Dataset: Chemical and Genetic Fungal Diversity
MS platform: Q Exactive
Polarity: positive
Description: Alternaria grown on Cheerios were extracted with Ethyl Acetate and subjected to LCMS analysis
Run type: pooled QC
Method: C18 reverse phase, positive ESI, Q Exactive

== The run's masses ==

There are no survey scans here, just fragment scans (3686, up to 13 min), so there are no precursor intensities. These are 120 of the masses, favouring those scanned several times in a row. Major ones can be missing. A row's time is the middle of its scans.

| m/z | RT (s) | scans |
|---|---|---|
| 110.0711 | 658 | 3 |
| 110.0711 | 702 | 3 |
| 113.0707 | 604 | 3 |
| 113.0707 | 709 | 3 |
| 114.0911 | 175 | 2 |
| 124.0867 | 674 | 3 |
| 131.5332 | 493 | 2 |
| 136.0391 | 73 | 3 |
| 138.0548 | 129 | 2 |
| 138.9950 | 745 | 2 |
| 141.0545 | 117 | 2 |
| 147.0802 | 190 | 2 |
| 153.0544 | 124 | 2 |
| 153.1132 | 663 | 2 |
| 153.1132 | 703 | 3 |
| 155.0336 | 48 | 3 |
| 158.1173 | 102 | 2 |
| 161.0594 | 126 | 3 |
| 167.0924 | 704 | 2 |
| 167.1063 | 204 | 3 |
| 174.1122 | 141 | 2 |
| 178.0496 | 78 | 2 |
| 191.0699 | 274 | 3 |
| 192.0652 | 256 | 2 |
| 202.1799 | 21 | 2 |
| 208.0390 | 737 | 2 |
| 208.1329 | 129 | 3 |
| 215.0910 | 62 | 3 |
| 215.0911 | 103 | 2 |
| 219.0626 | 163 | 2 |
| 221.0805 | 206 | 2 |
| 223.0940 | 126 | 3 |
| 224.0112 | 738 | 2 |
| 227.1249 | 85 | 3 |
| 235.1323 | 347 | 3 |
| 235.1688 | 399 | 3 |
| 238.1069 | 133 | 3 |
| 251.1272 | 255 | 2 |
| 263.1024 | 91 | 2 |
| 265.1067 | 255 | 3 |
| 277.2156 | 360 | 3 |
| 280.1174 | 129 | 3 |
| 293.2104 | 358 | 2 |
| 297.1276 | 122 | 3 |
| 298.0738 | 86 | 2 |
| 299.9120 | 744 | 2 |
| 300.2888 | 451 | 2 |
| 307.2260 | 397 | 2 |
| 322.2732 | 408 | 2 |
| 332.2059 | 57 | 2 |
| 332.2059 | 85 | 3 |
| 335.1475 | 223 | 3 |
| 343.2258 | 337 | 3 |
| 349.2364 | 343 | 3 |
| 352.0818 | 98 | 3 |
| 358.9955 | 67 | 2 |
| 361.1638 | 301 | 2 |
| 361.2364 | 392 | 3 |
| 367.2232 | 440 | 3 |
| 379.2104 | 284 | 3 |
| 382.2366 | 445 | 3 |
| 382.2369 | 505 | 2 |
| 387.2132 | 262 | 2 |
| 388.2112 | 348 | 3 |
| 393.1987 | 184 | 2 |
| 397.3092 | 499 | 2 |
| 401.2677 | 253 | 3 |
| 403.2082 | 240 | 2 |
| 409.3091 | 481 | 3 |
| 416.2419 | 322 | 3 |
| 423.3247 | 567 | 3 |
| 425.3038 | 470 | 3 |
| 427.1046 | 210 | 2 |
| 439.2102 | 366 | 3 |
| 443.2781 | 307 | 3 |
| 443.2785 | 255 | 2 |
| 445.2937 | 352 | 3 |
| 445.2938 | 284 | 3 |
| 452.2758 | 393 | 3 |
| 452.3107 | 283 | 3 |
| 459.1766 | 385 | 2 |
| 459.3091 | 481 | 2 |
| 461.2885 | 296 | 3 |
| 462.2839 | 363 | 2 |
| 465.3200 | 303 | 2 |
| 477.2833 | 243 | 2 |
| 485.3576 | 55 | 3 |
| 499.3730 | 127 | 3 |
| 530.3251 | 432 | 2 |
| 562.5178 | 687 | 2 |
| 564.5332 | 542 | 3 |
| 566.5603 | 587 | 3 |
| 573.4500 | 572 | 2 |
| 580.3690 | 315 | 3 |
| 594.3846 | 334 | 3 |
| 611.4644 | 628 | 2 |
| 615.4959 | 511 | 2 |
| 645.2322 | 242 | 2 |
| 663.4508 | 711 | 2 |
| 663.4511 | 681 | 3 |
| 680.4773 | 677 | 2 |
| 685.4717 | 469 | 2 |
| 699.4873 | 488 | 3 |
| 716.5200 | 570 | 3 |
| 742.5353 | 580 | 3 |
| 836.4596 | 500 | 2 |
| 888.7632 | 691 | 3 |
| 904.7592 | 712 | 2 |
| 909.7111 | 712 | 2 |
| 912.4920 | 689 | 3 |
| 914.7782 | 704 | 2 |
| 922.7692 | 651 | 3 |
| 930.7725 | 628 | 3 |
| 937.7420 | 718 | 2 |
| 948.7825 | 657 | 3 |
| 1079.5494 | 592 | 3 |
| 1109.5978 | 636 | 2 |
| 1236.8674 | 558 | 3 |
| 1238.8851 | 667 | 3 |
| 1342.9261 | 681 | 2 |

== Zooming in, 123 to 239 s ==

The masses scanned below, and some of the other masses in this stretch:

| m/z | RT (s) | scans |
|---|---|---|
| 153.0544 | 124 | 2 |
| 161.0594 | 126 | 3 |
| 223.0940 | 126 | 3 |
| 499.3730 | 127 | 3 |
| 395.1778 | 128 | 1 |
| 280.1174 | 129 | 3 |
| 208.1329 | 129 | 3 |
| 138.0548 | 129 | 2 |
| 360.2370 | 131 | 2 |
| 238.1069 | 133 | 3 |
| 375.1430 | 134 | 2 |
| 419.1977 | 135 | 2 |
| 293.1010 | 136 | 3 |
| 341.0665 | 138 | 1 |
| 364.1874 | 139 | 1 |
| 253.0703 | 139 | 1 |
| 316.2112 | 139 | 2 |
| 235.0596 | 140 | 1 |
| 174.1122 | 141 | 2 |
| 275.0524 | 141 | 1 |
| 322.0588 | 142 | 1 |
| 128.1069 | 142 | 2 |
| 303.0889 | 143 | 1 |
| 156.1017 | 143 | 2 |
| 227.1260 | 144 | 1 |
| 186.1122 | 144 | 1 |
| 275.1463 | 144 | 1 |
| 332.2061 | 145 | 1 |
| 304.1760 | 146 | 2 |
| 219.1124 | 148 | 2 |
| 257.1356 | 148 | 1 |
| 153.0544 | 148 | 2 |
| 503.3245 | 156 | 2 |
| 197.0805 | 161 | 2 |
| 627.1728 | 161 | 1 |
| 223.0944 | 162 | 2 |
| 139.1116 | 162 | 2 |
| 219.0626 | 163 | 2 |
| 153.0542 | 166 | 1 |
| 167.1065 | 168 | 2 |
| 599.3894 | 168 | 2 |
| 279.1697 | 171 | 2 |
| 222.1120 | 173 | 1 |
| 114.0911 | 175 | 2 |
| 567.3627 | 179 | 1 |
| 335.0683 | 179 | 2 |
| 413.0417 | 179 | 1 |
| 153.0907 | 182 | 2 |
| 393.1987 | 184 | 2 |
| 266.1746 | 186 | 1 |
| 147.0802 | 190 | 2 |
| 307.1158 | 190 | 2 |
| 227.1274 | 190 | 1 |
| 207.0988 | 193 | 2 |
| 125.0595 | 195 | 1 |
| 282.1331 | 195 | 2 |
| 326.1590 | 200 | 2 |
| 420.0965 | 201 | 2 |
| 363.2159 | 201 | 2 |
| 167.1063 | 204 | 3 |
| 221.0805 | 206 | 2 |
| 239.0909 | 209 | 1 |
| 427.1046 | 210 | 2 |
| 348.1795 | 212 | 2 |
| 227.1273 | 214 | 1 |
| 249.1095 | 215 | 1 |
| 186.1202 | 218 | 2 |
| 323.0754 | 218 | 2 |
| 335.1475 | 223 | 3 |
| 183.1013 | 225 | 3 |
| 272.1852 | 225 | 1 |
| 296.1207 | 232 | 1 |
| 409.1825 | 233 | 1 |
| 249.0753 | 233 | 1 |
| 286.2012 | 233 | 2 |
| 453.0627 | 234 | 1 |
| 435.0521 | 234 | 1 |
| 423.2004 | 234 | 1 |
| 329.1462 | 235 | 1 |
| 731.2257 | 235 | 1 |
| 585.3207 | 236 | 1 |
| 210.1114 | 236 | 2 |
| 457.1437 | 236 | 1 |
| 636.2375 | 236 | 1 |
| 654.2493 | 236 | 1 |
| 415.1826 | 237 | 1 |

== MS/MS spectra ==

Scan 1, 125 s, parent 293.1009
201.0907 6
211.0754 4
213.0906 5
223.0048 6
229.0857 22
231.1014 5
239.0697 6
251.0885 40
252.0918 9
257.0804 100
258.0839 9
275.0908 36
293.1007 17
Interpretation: [M+H]+ of C15H16O6; probably Altenuene, COc1cc(O)c2c(c1)C1=CC(O)C(O)CC1(C)OC2=O or a near isomer.
Structure candidates for C15H16O6 [M+H]+, most likely first:
Altenuene, COc1cc(O)c2c(c1)C1=CC(O)C(O)CC1(C)OC2=O (0.48)
other (0.52)
Peak assignments:
201.0907 C13H13O2+
211.0754 C14H11O2+
213.0906 C14H13O2+
229.0857 C14H13O3+
231.1014 C14H15O3+
239.0697 C15H11O3+
257.0804 C15H13O4+
275.0908 C15H15O5+
293.1007 C15H17O6+ (precursor)

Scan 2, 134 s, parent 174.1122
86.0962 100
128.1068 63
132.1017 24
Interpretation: [M+H]+ of C8H15NO3; a weak lead is N-acetyl-l-leucine, CC(=O)NC(CC(C)C)C(=O)O or something close to it.
Peak assignments:
86.0962 C5H12N+
128.1068 C7H14NO+
132.1017 C6H14NO2+

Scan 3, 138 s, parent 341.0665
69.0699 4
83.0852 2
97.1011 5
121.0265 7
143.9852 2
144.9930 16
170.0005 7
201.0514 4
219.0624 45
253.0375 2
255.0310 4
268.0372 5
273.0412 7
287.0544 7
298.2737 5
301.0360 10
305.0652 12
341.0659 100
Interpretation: Likely formula C13H18O7S ([M+Na]+, ion C13H18NaO7S+). This scan alone may not settle the call.
Peak assignments:
69.0699 C5H9+
83.0852 C6H11+
97.1011 C7H13+
121.0265 C5H6NaO2+
144.9930 C3H6NaO3S+
201.0514 C10H10NaO3+
219.0624 C10H12NaO4+
253.0375 C8H13O7S+
255.0310 C11H11O5S+
268.0372 C10H13NaO5S+•
273.0412 C11H13O6S+
287.0544 C10H16NaO6S+
341.0659 C13H18NaO7S+ (precursor)

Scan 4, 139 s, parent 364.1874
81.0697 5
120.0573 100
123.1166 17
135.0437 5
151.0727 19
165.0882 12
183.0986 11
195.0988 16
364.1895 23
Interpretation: Likely formula C17H30ClNO5 ([M+H]+, ion C17H31ClNO5+).
Structure candidates for C17H30ClNO5 [M+H]+, most likely first:
CC1(C)CC(OC(=O)CCC(=O)OCCO)CC(C)(C)N1CCCl (in silico) (0.18)
other (0.82)
Peak assignments:
81.0697 C6H9+
120.0573 C5H11ClN+
123.1166 C9H15+
135.0437 C8H7O2+
364.1895 C17H31ClNO5+ (precursor)

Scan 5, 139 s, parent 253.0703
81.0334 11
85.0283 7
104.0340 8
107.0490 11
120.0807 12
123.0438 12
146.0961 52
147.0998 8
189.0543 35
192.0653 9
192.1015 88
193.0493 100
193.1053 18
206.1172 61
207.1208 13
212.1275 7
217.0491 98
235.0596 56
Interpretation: Losses from the precursor: H2O to 235.0596, 2 H2O to 217.0491, C2H4O2 to 193.0493, CH2O2 + H2O to 189.0543. By mass alone: 123.0438 C7H7O2+, 107.0490 C7H7O+, 104.0340 C3H6NO3+, 85.0283 C4H5O2+, 81.0334 C5H5O+. Formula: undetermined. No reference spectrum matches.

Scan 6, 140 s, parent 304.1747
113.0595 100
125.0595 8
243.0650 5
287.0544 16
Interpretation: Tentatively C=C(C)C(=O)OCCOCCOCCOC(=O)C(=C)C (C14H22O6, [M+NH4]+). Class: Carboxylic acids and derivatives.
Structure candidates for C14H22O6 [M+NH4]+, most likely first:
C=C(C)C(=O)OCCOCCOCCOC(=O)C(=C)C (0.63)
other (0.37)
Peak assignments:
113.0595 C6H9O2+
125.0595 C7H9O2+

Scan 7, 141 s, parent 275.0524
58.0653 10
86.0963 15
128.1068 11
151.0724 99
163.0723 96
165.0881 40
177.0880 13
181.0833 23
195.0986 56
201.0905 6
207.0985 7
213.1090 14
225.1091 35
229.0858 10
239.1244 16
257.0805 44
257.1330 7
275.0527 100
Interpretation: By mass alone: 58.0653 C3H8N+. Formula: undetermined. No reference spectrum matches.

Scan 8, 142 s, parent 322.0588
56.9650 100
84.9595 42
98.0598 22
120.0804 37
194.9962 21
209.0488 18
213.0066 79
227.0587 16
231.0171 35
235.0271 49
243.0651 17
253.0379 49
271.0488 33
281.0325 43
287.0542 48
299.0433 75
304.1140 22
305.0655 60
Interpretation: Reads as calcium adduct ion (CaC13H16NO6+).

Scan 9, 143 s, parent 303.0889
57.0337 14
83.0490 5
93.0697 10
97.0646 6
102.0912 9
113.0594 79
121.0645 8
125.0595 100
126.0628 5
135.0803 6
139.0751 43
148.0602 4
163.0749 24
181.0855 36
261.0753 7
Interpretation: By mass alone: 139.0751 C8H11O2+, 135.0803 C9H11O+, 125.0595 C7H9O2+, 121.0645 C8H9O+, 113.0594 C6H9O2+, 102.0912 C5H12NO+, 97.0646 C6H9O+, 93.0697 C7H9+, 57.0337 C3H5O+. Formula: undetermined. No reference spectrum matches.

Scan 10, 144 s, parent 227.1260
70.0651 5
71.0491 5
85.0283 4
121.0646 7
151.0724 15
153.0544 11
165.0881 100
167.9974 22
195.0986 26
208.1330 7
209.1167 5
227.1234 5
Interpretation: By mass alone: 153.0544 C8H9O3+, 121.0646 C8H9O+, 71.0491 C4H7O+. Formula: undetermined. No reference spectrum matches.

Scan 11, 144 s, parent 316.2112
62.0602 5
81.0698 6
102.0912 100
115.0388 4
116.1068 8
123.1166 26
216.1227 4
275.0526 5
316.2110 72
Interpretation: [M+H]+ of C16H29NO5; a weak lead is COC(=O)CCC(=O)OCCN1C(C)(C)CC(O)CC1(C)C or something close to it. Class: Fatty Acyls.
Structure candidates for C16H29NO5 [M+H]+, most likely first:
COC(=O)CCC(=O)OCCN1C(C)(C)CC(O)CC1(C)C (0.21)
C=C(CC(=O)OC)OOCCN1C(C)(C)CC(O)CC1(C)C (0.06)
COC(=O)CCC(=O)OCCN1C(C)(C)CCC(O)C1(C)C (0.05)
COC(=O)CCC(=O)OC1CC(C)(C)N(CCO)C(C)(C)C1 (in silico) (0.03)
other (0.65)
Peak assignments:
62.0602 C2H8NO+
81.0698 C6H9+
102.0912 C5H12NO+
115.0388 C5H7O3+
116.1068 C6H14NO+
123.1166 C9H15+
216.1227 C10H18NO4+
316.2110 C16H30NO5+ (precursor)

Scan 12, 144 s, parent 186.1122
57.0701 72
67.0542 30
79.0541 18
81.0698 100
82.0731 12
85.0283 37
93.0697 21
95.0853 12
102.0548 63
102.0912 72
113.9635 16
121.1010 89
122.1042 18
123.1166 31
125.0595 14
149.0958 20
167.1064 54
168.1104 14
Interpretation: Likely formula C9H15NO3 ([M+H]+, ion C9H16NO3+). This scan alone may not settle the call.
Structure candidates for C9H15NO3 [M+H]+, most likely first:
CC(=O)CC(=O)NC(=O)CC(C)C (in silico) (0.06)
2-methyl-N-(3-oxobutanoyl)butanamide, CCC(C)C(=O)NC(=O)CC(C)=O (0.05)
N-(3-oxobutanoyl)pentanamide, CCCCC(=O)NC(=O)CC(C)=O (0.04)
other (0.85)
Peak assignments:
57.0701 C4H9+
67.0542 C5H7+
79.0541 C6H7+
81.0698 C6H9+
85.0283 C4H5O2+
93.0697 C7H9+
95.0853 C7H11+
102.0548 C4H8NO2+
102.0912 C5H12NO+
125.0595 C7H9O2+

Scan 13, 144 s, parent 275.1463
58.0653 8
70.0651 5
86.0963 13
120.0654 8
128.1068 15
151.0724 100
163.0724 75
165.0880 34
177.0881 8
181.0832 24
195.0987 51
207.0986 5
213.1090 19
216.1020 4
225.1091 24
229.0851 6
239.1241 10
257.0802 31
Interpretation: Ion formula probably C9H19N6O4+.
Structure candidates for C9H18N6O4 [M+H]+, most likely first:
COCN(CO)c1nc(N)nc(N(CO)COC)n1 (in silico) (0.09)
COCN(COC)c1nc(N)nc(N(CO)CO)n1 (0.07)
COCNc1nc(NCOC)nc(N(CO)CO)n1 (0.04)
other (0.80)
Peak assignments:
58.0653 C3H8N+
70.0651 C4H8N+
86.0963 C5H12N+
120.0654 C4H10NO3+
163.0724 C6H7N6+
165.0880 C6H9N6+
177.0881 C7H9N6+
181.0832 C6H9N6O+
195.0987 C7H11N6O+
207.0986 C8H11N6O+
213.1090 C7H13N6O2+
225.1091 C8H13N6O2+
239.1241 C9H15N6O2+

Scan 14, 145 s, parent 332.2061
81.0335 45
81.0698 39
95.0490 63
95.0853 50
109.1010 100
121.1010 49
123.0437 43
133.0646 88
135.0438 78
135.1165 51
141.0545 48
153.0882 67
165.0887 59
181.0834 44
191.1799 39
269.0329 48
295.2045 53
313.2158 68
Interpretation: Ion formula probably C16H30NO6+. This scan alone may not settle the call.
Peak assignments:
81.0335 C5H5O+
81.0698 C6H9+
95.0490 C6H7O+
95.0853 C7H11+
109.1010 C8H13+
121.1010 C9H13+
123.0437 C7H7O2+
133.0646 C9H9O+
135.0438 C8H7O2+
135.1165 C10H15+
141.0545 C7H9O3+
191.1799 C14H23+

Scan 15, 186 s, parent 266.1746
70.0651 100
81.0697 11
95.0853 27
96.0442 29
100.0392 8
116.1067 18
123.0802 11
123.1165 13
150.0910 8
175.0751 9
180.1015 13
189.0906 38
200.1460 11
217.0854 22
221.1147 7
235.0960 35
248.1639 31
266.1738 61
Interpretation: Ion formula C15H24NO3+; adduct and structure open.
Peak assignments:
70.0651 C4H8N+
81.0697 C6H9+
95.0853 C7H11+
96.0442 C5H6NO+
100.0392 C4H6NO2+
116.1067 C6H14NO+
123.0802 C8H11O+
123.1165 C9H15+
150.0910 C9H12NO+
180.1015 C10H14NO2+
189.0906 C12H13O2+
248.1639 C15H22NO2+
266.1738 C15H24NO3+ (precursor)

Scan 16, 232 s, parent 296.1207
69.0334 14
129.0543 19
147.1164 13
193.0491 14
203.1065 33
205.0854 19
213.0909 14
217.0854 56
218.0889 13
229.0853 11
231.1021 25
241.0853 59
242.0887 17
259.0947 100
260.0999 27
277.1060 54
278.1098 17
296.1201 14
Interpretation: By mass alone: 129.0543 C6H9O3+, 69.0334 C4H5O+. Formula: undetermined. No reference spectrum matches.

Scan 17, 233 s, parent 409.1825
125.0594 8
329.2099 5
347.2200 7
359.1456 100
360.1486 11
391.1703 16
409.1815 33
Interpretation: Ion formula probably C19H30NaO8+. This scan alone may not settle the call.
Peak assignments:
125.0594 C7H9O2+
409.1815 C19H30NaO8+ (precursor)

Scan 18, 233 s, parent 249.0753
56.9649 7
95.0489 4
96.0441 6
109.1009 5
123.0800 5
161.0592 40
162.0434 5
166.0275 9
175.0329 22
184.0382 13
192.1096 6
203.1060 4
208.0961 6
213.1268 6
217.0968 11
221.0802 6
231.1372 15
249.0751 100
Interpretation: Ion formula probably C13H13O5+. This scan alone may not settle the call.

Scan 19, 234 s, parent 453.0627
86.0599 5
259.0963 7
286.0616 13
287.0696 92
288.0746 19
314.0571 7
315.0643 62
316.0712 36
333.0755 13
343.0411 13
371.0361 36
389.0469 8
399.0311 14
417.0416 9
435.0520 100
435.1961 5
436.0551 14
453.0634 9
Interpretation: Likely formula C23H16O8S ([M+H]+, ion C23H17O8S+).
Peak assignments:
286.0616 C19H10O3+•
287.0696 C19H11O3+
315.0643 C20H11O4+
316.0712 C20H12O4+•
333.0755 C20H13O5+
343.0411 C21H11O3S+
389.0469 C22H13O5S+
417.0416 C23H13O6S+
435.0520 C23H15O7S+
453.0634 C23H17O8S+ (precursor)

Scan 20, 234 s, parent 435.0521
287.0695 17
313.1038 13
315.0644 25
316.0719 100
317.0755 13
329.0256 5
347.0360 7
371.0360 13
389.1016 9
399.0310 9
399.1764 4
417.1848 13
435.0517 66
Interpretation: Appears at about the same time as scan 19, and together they fit one molecule, C23H16O8S, as [M+H]+ there and [M+H-H2O]+ here. That would make the ion C23H15O7S+.
Peak assignments:
287.0695 C19H11O3+
315.0644 C20H11O4+
316.0719 C20H12O4+•
347.0360 C20H11O4S+
435.0517 C23H15O7S+ (precursor)

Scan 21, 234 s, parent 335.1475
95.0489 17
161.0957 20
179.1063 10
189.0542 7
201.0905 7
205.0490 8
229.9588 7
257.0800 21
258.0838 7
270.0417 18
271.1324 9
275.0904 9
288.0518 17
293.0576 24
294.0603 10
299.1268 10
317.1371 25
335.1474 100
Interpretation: Ion formula probably C18H23O6+.
Structure candidates for C18H22O6 [M+H]+, most likely first:
Tetrodecamycin, C=C1OC(=O)C2=C1OC1C(O)C3(O)CCCCC3C(C)(C2=O)C1C (0.19)
other (0.81)
Peak assignments:
95.0489 C6H7O+
161.0957 C11H13O+
179.1063 C11H15O2+
189.0542 C11H9O3+
201.0905 C13H13O2+
205.0490 C11H9O4+
257.0800 C15H13O4+
271.1324 C17H19O3+
275.0904 C15H15O5+
299.1268 C18H19O4+
317.1371 C18H21O5+
335.1474 C18H23O6+ (precursor)

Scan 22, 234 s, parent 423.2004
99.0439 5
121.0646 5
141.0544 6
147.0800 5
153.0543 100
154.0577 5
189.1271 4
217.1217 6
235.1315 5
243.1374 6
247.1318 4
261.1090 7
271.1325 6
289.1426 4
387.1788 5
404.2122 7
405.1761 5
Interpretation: By mass alone: 153.0543 C8H9O3+, 141.0544 C7H9O3+, 121.0646 C8H9O+. Formula: undetermined. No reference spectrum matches.

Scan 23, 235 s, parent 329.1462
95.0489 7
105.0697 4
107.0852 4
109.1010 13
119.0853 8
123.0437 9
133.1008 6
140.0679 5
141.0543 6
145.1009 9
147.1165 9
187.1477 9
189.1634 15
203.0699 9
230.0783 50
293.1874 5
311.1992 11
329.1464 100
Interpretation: [M+Na]+ of C16H22N2O4; probably acetyl-phenylalanylvaline, CC(=O)NC(Cc1ccccc1)C(=O)NC(C(=O)O)C(C)C or a near isomer. This scan alone may not settle the call.
Structure candidates for C16H22N2O4 [M+Na]+, most likely first:
acetyl-phenylalanylvaline, CC(=O)NC(Cc1ccccc1)C(=O)NC(C(=O)O)C(C)C (0.25)
other (0.75)
Peak assignments:
95.0489 C6H7O+
105.0697 C8H9+
107.0852 C8H11+
109.1010 C8H13+
119.0853 C9H11+
123.0437 C7H7O2+
133.1008 C10H13+
140.0679 C5H11NNaO2+
141.0543 C7H9O3+
145.1009 C11H13+
147.1165 C11H15+
187.1477 C14H19+
189.1634 C14H21+
203.0699 C12H11O3+
230.0783 C11H13NNaO3+
329.1464 C16H22N2NaO4+ (precursor)

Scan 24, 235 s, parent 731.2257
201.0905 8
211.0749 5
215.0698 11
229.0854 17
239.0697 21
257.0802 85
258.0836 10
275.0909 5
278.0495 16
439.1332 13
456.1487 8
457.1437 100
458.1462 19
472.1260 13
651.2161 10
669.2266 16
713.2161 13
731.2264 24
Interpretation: Losses from the precursor: H2O to 713.2161. Ranked ion formulas (unconfirmed): C34H39N2O16+ 0.21. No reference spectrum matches.

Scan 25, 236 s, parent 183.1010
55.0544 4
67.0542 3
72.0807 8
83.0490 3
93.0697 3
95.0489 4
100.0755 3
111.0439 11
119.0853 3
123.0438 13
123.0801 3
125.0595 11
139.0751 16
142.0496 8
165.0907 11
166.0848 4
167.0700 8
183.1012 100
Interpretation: Likely formula C10H14O3 ([M+H]+, ion C10H15O3+).
Peak assignments:
55.0544 C4H7+
67.0542 C5H7+
83.0490 C5H7O+
93.0697 C7H9+
95.0489 C6H7O+
111.0439 C6H7O2+
119.0853 C9H11+
123.0438 C7H7O2+
123.0801 C8H11O+
125.0595 C7H9O2+
139.0751 C8H11O2+
165.0907 C10H13O2+
167.0700 C9H11O3+
183.1012 C10H15O3+ (precursor)

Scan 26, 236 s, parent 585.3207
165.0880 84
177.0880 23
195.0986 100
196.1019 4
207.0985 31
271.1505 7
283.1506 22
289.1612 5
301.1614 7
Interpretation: Formula: undetermined. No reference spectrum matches.

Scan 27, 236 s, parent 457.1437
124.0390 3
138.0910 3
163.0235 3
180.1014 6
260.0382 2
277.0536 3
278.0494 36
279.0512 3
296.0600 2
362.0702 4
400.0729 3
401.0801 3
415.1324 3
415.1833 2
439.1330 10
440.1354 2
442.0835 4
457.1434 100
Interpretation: Losses from the precursor: H2O to 439.1330. Ranked ion formulas (unconfirmed): C19H25N2O11+ 0.87. Top candidate: [M+H]+ of C19H24N2O11. Assuming C19H25N2O11+: peaks explained: 439.1330 C19H23N2O10+, 415.1324 C17H23N2O10+, 362.0702 C13H16NO11+, 296.0600 C9H14NO10+, 278.0494 C9H12NO9+, 180.1014 C10H14NO2+, 163.0235 C5H7O6+, 138.0910 C8H12NO+, 124.0390 C6H6NO2+. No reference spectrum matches.

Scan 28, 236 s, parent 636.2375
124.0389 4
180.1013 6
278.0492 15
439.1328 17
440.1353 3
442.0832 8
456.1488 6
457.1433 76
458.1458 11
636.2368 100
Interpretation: By mass alone: 124.0389 C6H6NO2+. Ranked ion formulas (unconfirmed): C29H38N3O13+ 0.14. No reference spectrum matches.

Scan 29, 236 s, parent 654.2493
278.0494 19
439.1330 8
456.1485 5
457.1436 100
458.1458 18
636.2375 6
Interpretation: Ranked ion formulas (unconfirmed): C29H40N3O14+ 0.12. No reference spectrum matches.

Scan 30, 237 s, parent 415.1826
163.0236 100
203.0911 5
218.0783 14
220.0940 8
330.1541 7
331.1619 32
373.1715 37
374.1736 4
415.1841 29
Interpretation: Ion formula probably C20H28N2NaO6+. Another ion of the same compound would help confirm this.
Peak assignments:
163.0236 C5H7O6+
203.0911 C9H15O5+
218.0783 C10H13NNaO3+
220.0940 C10H15NNaO3+
331.1619 C16H24N2NaO4+
373.1715 C18H26N2NaO5+
415.1841 C20H28N2NaO6+ (precursor)

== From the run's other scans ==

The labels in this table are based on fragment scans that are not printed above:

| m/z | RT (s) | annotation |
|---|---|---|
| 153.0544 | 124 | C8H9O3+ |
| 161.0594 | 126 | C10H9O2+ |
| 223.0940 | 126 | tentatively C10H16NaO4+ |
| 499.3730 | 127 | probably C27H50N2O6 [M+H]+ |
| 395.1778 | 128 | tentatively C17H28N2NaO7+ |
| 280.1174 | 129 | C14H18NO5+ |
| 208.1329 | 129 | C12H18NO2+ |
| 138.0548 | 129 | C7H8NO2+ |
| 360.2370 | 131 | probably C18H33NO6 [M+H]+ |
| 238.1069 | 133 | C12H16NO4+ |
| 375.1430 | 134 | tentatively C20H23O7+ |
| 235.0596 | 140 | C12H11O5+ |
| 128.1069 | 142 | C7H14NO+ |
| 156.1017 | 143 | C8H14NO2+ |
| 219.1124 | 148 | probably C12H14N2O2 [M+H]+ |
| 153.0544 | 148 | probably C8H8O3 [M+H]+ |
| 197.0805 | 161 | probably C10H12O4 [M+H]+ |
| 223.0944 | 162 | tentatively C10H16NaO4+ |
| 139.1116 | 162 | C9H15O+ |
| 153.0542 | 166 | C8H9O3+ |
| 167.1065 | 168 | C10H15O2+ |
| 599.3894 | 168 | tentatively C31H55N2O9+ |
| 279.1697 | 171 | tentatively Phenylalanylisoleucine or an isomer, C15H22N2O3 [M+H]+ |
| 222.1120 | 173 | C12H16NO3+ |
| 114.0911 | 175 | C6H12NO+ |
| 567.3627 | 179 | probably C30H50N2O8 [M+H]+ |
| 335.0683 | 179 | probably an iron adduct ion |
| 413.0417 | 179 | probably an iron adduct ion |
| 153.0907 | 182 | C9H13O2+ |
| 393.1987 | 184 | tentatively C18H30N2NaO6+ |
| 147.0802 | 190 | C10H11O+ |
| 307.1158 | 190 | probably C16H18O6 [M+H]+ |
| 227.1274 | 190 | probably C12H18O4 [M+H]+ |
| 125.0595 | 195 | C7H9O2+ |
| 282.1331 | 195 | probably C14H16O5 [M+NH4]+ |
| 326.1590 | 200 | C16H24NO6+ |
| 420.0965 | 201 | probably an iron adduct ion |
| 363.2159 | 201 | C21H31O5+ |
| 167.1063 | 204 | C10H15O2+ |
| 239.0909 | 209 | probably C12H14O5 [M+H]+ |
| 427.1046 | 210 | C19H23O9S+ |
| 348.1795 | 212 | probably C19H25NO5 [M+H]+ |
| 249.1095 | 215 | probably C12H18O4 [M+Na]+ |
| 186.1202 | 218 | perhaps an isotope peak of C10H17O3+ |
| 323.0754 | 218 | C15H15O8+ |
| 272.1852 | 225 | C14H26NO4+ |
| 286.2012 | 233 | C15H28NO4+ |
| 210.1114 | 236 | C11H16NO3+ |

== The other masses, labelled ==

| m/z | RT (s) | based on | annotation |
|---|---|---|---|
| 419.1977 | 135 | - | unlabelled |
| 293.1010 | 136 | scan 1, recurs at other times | likely Altenuene or an isomer, C15H16O6 [M+H]+ (perhaps background, or a peak's tail) |
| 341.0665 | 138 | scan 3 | probably C13H18O7S [M+Na]+ |
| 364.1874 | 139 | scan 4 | probably C17H30ClNO5 [M+H]+ |
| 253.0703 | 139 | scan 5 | unlabelled |
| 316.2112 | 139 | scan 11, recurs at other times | tentatively COC(=O)CCC(=O)OCCN1C(C)(C)CC(O)CC1(C)C or an isomer, C16H29NO5 [M+H]+, usually a lab contaminant (perhaps background, or a peak's tail) |
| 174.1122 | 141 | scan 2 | tentatively N-acetyl-l-leucine or an isomer, C8H15NO3 [M+H]+ |
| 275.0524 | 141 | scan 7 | unlabelled |
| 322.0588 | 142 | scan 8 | probably a calcium adduct ion |
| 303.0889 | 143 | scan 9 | unlabelled |
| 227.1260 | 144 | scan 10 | unlabelled |
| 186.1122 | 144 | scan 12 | probably C9H15NO3 [M+H]+ |
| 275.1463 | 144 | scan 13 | tentatively C9H19N6O4+ |
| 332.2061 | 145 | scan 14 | tentatively C16H30NO6+ |
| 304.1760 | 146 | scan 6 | tentatively C=C(C)C(=O)OCCOCCOCCOC(=O)C(=C)C, C14H22O6 [M+NH4]+, usually a lab contaminant |
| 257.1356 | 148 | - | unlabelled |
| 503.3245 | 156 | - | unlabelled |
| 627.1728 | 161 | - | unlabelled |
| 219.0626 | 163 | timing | probably [M+Na]+ of the molecule that gives 197.0805 (C10H12O4) |
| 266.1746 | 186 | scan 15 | C15H24NO3+ |
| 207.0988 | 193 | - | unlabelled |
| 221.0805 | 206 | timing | probably [M+H-H2O]+ of the molecule that gives 239.0909 (C12H14O5) |
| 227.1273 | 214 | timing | probably [M+H]+ of the molecule that gives 249.1095 (C12H18O4) |
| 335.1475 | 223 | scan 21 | tentatively C18H23O6+ |
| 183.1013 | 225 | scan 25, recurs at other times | probably C10H14O3 [M+H]+ (perhaps background, or a peak's tail) |
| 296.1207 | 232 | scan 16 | unlabelled |
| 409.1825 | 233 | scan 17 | tentatively C19H30NaO8+ |
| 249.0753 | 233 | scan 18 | tentatively C13H13O5+ |
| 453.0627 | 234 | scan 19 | probably C23H16O8S [M+H]+ |
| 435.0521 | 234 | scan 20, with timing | probably [M+H-H2O]+ of the molecule that gives 453.0627 (C23H16O8S) |
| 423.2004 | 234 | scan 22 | unlabelled |
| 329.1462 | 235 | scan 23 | likely acetyl-phenylalanylvaline or an isomer, C16H22N2O4 [M+Na]+ |
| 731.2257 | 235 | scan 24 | unlabelled |
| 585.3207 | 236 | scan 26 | unlabelled |
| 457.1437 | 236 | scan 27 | unlabelled |
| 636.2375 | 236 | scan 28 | unlabelled |
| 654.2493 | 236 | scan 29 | unlabelled |
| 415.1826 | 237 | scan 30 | tentatively C20H28N2NaO6+ |

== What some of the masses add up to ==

- At 161 s, 2 masses probably come from one molecule, C10H12O4: 197.0805 [M+H]+ and 219.0626 [M+Na]+.
- At 209 s, 2 masses probably come from one molecule, C12H14O5: 239.0909 [M+H]+ and 221.0805 [M+H-H2O]+.
- At 215 s, 2 masses probably come from one molecule, C12H18O4: 249.1095 [M+Na]+ and 227.1273 [M+H]+.
- At 234 s, 2 masses probably come from one molecule, C23H16O8S: 453.0627 [M+H]+ and 435.0521 [M+H-H2O]+.